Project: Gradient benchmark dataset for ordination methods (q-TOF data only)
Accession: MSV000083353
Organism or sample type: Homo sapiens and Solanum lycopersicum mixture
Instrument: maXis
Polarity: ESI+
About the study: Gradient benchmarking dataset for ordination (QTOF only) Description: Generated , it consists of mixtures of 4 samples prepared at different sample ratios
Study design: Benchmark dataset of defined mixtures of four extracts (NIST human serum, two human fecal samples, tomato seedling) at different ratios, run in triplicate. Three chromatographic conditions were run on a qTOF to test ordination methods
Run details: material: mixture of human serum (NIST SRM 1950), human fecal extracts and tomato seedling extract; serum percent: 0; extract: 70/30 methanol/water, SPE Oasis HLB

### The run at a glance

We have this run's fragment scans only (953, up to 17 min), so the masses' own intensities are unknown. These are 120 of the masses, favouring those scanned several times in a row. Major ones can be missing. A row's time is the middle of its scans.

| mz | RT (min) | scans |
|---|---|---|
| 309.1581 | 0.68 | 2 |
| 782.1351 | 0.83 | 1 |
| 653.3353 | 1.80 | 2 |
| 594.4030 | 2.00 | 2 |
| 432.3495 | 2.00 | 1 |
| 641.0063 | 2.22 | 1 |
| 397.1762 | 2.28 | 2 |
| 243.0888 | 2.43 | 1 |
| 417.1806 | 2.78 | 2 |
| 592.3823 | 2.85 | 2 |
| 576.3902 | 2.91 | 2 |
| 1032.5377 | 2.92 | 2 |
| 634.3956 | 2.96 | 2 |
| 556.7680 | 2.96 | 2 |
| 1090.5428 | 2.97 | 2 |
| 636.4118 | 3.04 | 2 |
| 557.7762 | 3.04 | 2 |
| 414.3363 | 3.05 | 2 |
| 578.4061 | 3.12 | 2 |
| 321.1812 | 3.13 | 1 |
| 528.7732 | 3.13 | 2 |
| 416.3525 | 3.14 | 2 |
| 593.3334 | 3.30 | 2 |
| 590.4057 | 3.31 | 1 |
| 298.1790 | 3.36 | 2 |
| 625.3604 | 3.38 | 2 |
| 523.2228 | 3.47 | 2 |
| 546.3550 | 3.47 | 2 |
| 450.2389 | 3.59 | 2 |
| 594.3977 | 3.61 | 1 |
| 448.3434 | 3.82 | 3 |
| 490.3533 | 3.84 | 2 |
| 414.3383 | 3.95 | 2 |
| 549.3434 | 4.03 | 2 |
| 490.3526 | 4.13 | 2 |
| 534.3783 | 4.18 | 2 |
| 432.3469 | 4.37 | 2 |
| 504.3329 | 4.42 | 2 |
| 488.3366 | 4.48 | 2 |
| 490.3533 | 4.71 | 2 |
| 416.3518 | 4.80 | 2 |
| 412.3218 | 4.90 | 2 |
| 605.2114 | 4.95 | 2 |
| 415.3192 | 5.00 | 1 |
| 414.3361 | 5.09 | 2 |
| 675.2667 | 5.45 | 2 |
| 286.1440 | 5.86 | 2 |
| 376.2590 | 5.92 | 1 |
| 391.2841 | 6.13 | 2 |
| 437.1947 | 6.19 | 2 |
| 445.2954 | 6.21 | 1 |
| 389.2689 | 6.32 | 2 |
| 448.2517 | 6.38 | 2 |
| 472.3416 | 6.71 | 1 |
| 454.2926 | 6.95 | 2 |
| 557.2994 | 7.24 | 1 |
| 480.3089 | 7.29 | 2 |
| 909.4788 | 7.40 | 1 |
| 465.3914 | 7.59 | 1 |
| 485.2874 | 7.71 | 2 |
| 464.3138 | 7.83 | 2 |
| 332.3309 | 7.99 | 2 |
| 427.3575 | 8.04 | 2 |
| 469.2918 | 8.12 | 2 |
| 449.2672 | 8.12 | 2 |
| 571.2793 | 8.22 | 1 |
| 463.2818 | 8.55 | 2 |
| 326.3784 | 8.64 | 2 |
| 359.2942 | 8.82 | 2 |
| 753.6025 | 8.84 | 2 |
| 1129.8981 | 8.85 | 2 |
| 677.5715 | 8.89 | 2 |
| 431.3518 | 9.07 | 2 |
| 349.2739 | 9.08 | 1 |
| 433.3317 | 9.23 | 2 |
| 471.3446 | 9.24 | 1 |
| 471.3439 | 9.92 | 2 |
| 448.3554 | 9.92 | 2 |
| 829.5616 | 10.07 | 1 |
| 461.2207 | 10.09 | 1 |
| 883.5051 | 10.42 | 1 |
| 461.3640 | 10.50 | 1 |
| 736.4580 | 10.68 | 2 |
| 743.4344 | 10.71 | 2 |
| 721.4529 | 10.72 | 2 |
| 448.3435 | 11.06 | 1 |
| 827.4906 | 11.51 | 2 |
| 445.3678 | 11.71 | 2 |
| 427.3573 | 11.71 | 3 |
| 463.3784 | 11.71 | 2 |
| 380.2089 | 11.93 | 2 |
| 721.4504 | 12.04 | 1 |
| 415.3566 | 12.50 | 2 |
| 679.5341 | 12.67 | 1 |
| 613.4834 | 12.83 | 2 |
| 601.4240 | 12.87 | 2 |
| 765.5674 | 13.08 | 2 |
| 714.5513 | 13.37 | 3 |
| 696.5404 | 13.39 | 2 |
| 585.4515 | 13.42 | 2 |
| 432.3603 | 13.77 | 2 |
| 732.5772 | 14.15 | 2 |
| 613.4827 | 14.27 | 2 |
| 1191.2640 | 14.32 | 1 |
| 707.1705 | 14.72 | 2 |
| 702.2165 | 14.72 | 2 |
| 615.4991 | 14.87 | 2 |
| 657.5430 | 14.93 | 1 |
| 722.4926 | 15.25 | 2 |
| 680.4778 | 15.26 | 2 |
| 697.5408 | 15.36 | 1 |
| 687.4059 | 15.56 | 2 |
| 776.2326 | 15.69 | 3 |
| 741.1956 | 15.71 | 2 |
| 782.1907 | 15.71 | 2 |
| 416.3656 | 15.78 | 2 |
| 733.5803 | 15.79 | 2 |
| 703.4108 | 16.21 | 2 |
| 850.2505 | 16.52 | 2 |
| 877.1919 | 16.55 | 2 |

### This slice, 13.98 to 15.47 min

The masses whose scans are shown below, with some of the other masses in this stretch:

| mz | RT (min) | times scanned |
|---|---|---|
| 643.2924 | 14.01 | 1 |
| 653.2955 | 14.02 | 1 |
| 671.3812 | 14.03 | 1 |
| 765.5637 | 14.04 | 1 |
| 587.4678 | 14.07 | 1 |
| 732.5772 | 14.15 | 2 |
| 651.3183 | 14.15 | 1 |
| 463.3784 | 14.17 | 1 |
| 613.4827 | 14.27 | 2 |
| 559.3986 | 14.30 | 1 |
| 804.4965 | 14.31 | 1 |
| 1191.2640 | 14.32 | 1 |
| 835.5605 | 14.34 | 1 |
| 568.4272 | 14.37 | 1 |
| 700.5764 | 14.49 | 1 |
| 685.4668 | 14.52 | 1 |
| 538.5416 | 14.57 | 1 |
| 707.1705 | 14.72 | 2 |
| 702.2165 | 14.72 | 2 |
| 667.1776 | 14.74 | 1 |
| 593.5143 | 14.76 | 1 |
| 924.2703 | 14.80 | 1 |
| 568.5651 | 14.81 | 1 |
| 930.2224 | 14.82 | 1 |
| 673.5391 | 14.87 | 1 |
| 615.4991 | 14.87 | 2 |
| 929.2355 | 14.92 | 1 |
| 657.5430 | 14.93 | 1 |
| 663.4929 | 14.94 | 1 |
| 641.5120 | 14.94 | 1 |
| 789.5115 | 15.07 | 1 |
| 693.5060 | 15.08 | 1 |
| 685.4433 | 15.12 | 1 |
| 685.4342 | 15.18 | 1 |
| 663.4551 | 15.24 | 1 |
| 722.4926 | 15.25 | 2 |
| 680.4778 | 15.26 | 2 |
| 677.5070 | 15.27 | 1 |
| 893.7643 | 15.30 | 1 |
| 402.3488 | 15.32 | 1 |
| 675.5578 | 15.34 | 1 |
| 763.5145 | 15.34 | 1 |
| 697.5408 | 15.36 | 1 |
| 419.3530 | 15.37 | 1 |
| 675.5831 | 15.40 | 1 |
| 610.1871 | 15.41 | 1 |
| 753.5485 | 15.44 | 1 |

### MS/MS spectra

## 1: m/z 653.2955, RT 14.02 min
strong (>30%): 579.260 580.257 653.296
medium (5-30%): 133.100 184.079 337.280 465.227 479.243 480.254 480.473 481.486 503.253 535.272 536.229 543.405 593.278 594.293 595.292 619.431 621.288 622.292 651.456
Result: C37H41N4O7+; most likely C37H40N4O7 as [M+H]+. No structure assigned. This scan alone may not settle the call.

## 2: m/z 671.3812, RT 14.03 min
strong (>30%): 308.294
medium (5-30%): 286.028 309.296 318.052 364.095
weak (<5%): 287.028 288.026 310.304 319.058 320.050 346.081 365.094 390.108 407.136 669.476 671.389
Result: Fragments: 318.052 C16H13ClNO4+, 308.294 C20H38NO+. Best ion formula, uncertain: C38H56ClN2O6+.
Possible structures for C38H55ClN2O6 [M+H]+ (probability):
  CCCCCCCCC=CCCCCCCCC(=O)NCCOCc1nc(C)c(C(=O)OC)c(-c2ccccc2Cl)c1C(=O)OCC (in silico), p=0.21
  none of these, p=0.79

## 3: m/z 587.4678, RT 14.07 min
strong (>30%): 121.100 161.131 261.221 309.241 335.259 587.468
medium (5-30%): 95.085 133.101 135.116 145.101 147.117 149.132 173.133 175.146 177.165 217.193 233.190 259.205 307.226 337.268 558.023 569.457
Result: Fragment formulas: 335.259 C21H35O3+, 309.241 C19H33O3+. Best ion formula, uncertain: C37H63O5+.

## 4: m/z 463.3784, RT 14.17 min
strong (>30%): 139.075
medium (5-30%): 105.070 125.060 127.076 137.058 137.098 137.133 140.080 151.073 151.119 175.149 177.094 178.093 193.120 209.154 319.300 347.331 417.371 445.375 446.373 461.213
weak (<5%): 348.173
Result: Fragments: 139.075 C8H11O2+, 127.076 C7H11O2+. Best ion formula, uncertain: C29H51O4+.
Possible structures for C29H50O4 [M+H]+ (probability):
  Alpha-Tocospiro A, CC(=O)C1(O)C(C)=C(C)C(=O)C12CCC(C)(CCCC(C)CCCC(C)CCCC(C)C)O2, p=0.08
  CC(=O)C12OC(C)(CCCC(C)CCCC(C)CCCC(C)C)CCC1(O)C(=O)C(C)=C2C, p=0.05
  none of these, p=0.87

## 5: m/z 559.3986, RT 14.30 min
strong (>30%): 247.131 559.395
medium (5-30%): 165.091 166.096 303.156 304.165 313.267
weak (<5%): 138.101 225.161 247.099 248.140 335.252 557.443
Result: Best ion formula, uncertain: C32H56NaO6+.

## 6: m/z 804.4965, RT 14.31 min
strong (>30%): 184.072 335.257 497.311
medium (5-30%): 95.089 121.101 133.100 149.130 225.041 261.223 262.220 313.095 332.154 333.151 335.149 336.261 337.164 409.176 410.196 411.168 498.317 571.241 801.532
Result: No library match. No formula scored well. Fragments with one fitting formula: 121.101 C9H13+.

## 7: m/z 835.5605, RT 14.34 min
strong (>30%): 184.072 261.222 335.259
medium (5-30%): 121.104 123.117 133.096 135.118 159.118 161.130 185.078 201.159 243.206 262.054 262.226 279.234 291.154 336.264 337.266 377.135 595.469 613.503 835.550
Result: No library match. No formula scored well. Fragments with one fitting formula: 159.118 C12H15+, 133.096 C5H13N2O2+, 123.117 C9H15+.

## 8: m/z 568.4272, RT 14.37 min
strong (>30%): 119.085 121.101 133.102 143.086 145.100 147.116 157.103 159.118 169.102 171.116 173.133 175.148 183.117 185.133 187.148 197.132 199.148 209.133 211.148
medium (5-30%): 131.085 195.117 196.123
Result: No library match. No formula scored well. Fragments with one fitting formula: 173.133 C13H17+, 171.116 C13H15+, 143.086 C11H11+, 133.102 C10H13+, 119.085 C9H11+.

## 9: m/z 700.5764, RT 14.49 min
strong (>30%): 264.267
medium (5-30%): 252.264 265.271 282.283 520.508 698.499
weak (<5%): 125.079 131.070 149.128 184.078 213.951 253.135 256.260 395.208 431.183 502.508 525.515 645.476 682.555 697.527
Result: C40H78NO8+; most likely C40H77NO8 as [M+H]+. No structure assigned. This scan alone may not settle the call.

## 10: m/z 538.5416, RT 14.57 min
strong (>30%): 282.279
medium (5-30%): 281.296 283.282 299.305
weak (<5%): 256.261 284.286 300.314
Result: Tentatively N-[2-(hexadecanoylamino)ethyl]hexadecanamide, CCCCCCCCCCCCCCCC(=O)NCCNC(=O)CCCCCCCCCCCCCCC or a related isomer (C34H68N2O2, [M+H]+). The selected precursor is its M+1 isotope peak.

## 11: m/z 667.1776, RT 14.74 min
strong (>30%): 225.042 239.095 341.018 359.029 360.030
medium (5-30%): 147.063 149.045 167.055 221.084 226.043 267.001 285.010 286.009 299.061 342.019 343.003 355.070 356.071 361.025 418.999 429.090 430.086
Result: Likely siloxane background ion.

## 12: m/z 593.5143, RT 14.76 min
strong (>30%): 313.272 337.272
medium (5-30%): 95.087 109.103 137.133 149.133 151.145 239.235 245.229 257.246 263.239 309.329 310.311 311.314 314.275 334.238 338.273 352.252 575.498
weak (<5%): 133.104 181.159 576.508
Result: Ion formula C37H69O5+; adduct and structure open. This scan alone may not settle the call.

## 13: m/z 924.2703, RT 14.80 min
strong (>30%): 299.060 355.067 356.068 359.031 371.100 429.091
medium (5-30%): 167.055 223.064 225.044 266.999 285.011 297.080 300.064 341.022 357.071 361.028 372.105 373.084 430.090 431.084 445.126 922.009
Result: Likely siloxane background ion.

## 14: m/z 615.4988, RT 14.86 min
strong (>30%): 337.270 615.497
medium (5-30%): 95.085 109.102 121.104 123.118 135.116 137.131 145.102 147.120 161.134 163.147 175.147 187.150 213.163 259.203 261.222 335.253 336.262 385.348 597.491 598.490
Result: Ion formula C39H67O5+; adduct and structure open. This scan alone may not settle the call.

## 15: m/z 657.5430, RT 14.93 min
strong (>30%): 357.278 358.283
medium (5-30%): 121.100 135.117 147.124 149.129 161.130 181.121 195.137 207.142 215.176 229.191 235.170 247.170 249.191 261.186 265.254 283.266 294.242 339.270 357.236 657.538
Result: C42H73O5+; most likely C42H72O5 as [M+H]+. No structure assigned. This scan alone may not settle the call.
Possible structures for C42H72O5 [M+H]+ (probability):
  CCCCCCCCC=CCCCCCCCC(=O)OC1CCC2(C)C(CCC3C2CC(O)C2(C)C(C(C)CCC(=O)O)CCC32)C1, p=0.13
  CCCCCCCCC=CCCCCCCCC(=O)OC1CCC2(C)C(C1)CC(O)C1C2CCC2(C)C(C(C)CCC(=O)O)CCC12 (in silico), p=0.09
  CCCCCCCCC=CCCCCCCCC(=O)OC1CC2CC(O)CCC2(C)C2CCC3(C)C(C(C)CCC(=O)O)CCC3C12, p=0.04
  none of these, p=0.74

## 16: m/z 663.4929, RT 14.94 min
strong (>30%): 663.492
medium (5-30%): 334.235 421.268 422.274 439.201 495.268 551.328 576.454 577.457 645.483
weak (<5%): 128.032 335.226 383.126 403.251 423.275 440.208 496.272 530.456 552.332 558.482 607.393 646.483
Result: Fragments: 645.483 C36H66N2NaO6+, 421.268 C21H38N2NaO5+. Best ion formula, uncertain: C36H68N2NaO7+.

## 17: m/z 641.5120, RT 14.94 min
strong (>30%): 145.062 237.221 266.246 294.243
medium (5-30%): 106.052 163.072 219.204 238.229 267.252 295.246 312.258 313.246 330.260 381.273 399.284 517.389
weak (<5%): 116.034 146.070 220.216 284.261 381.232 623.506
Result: C36H69N2O7+; most likely C36H68N2O7 as [M+H]+. No structure assigned. Likely class: Carboxylic acids and derivatives. This scan alone may not settle the call.
Possible structures for C36H68N2O7 [M+H]+ (probability):
  CC(C)CCCCCCCCCCCC(=O)OC(CCCCCCCCCCC(C)C)CC(=O)NCC(=O)NC(CO)C(=O)O, p=0.08
  Topostin D (D640), CCCCCCCCCCCCCC(CC(=O)NCC(=O)NC(CO)C(=O)O)OC(=O)CCCCCCCCCCCC(C)C, p=0.07
  NAGlySer 15:0/16:0, CCCCCCCCCCCCCCC(=O)OC(CCCCCCCC)CCCCCCC(=O)NCC(=O)NC(CO)C(=O)O, p=0.04
  none of these, p=0.81

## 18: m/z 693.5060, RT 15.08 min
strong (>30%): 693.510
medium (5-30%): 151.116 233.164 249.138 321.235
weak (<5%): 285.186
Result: Ion formula C42H70NaO6+; adduct and structure open. This ion alone may not settle the call.

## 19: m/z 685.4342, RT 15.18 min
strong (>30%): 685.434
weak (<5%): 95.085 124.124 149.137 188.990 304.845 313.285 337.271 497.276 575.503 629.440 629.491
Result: Best ion formula, uncertain: C42H63NaO4P+. This ion alone may not settle the call.

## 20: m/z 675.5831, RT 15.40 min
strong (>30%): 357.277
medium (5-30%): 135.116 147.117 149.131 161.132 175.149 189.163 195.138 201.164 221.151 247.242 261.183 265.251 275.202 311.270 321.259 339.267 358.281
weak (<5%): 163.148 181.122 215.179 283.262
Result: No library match. No formula scored well. Fragments with one fitting formula: 161.132 C12H17+, 147.117 C11H15+, 135.116 C10H15+.

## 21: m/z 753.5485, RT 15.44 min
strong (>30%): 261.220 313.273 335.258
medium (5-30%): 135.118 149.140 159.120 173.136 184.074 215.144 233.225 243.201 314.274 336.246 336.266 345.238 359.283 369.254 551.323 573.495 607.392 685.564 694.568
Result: Fragment formulas: 685.564 C40H77O8+, 335.258 C21H35O3+, 313.273 C19H37O3+, 261.220 C16H30NaO+. Best ion formula, uncertain: C41H78NaO10+.

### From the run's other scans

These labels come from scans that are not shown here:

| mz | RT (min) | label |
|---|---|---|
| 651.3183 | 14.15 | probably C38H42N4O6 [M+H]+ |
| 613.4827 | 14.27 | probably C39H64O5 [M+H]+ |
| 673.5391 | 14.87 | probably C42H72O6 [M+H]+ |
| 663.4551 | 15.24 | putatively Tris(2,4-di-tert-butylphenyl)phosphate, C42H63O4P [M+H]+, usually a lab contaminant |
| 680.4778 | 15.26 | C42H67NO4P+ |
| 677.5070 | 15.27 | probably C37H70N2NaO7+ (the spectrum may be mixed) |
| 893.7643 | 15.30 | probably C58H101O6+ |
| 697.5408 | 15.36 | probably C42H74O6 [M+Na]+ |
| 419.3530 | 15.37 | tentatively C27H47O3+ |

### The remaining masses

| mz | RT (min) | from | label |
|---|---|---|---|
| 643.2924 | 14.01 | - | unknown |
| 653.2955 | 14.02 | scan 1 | probably C37H40N4O7 [M+H]+ |
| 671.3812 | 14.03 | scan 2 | tentatively C38H56ClN2O6+ |
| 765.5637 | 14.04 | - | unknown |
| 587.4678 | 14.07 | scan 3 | tentatively C37H63O5+ |
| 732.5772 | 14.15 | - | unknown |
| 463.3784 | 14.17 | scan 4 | tentatively C29H51O4+ |
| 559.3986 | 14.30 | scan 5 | tentatively C32H56NaO6+ |
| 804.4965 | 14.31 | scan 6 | unknown |
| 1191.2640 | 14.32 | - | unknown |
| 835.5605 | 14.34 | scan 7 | unknown |
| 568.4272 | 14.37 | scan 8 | unknown |
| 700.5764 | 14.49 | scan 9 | probably C40H77NO8 [M+H]+ |
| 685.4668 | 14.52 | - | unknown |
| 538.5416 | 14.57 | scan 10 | perhaps an isotope peak of C34H69N2O2+ |
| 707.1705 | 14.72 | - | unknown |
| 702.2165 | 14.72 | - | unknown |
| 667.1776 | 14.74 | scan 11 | probably a siloxane background ion |
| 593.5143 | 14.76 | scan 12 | probably C37H69O5+ |
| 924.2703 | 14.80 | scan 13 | probably a siloxane background ion |
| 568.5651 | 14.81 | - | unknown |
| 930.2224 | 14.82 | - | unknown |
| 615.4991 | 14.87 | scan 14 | probably C39H67O5+ |
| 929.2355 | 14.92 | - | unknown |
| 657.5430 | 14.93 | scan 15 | probably C42H72O5 [M+H]+ |
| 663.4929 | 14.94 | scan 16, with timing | probably [M+Na]+ of the molecule that gives 641.5120 (C36H68N2O7) |
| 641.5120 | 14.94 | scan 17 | probably C36H68N2O7 [M+H]+ |
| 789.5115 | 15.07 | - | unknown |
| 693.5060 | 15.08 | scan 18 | probably C42H70NaO6+ |
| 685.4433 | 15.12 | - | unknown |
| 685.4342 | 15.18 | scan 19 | tentatively C42H63NaO4P+ |
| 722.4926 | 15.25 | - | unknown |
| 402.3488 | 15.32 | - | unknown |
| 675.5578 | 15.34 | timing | probably [M+H]+ of the molecule that gives 697.5408 (C42H74O6) |
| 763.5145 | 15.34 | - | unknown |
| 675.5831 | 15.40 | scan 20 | unknown |
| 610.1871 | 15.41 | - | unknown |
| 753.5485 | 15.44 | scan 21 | tentatively C41H78NaO10+ |

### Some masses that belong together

- At 14.94 min, 2 masses probably come from one molecule, C36H68N2O7: 641.5120 [M+H]+ and 663.4929 [M+Na]+.
- At 15.36 min, 2 masses probably come from one molecule, C42H74O6: 697.5408 [M+Na]+ and 675.5578 [M+H]+.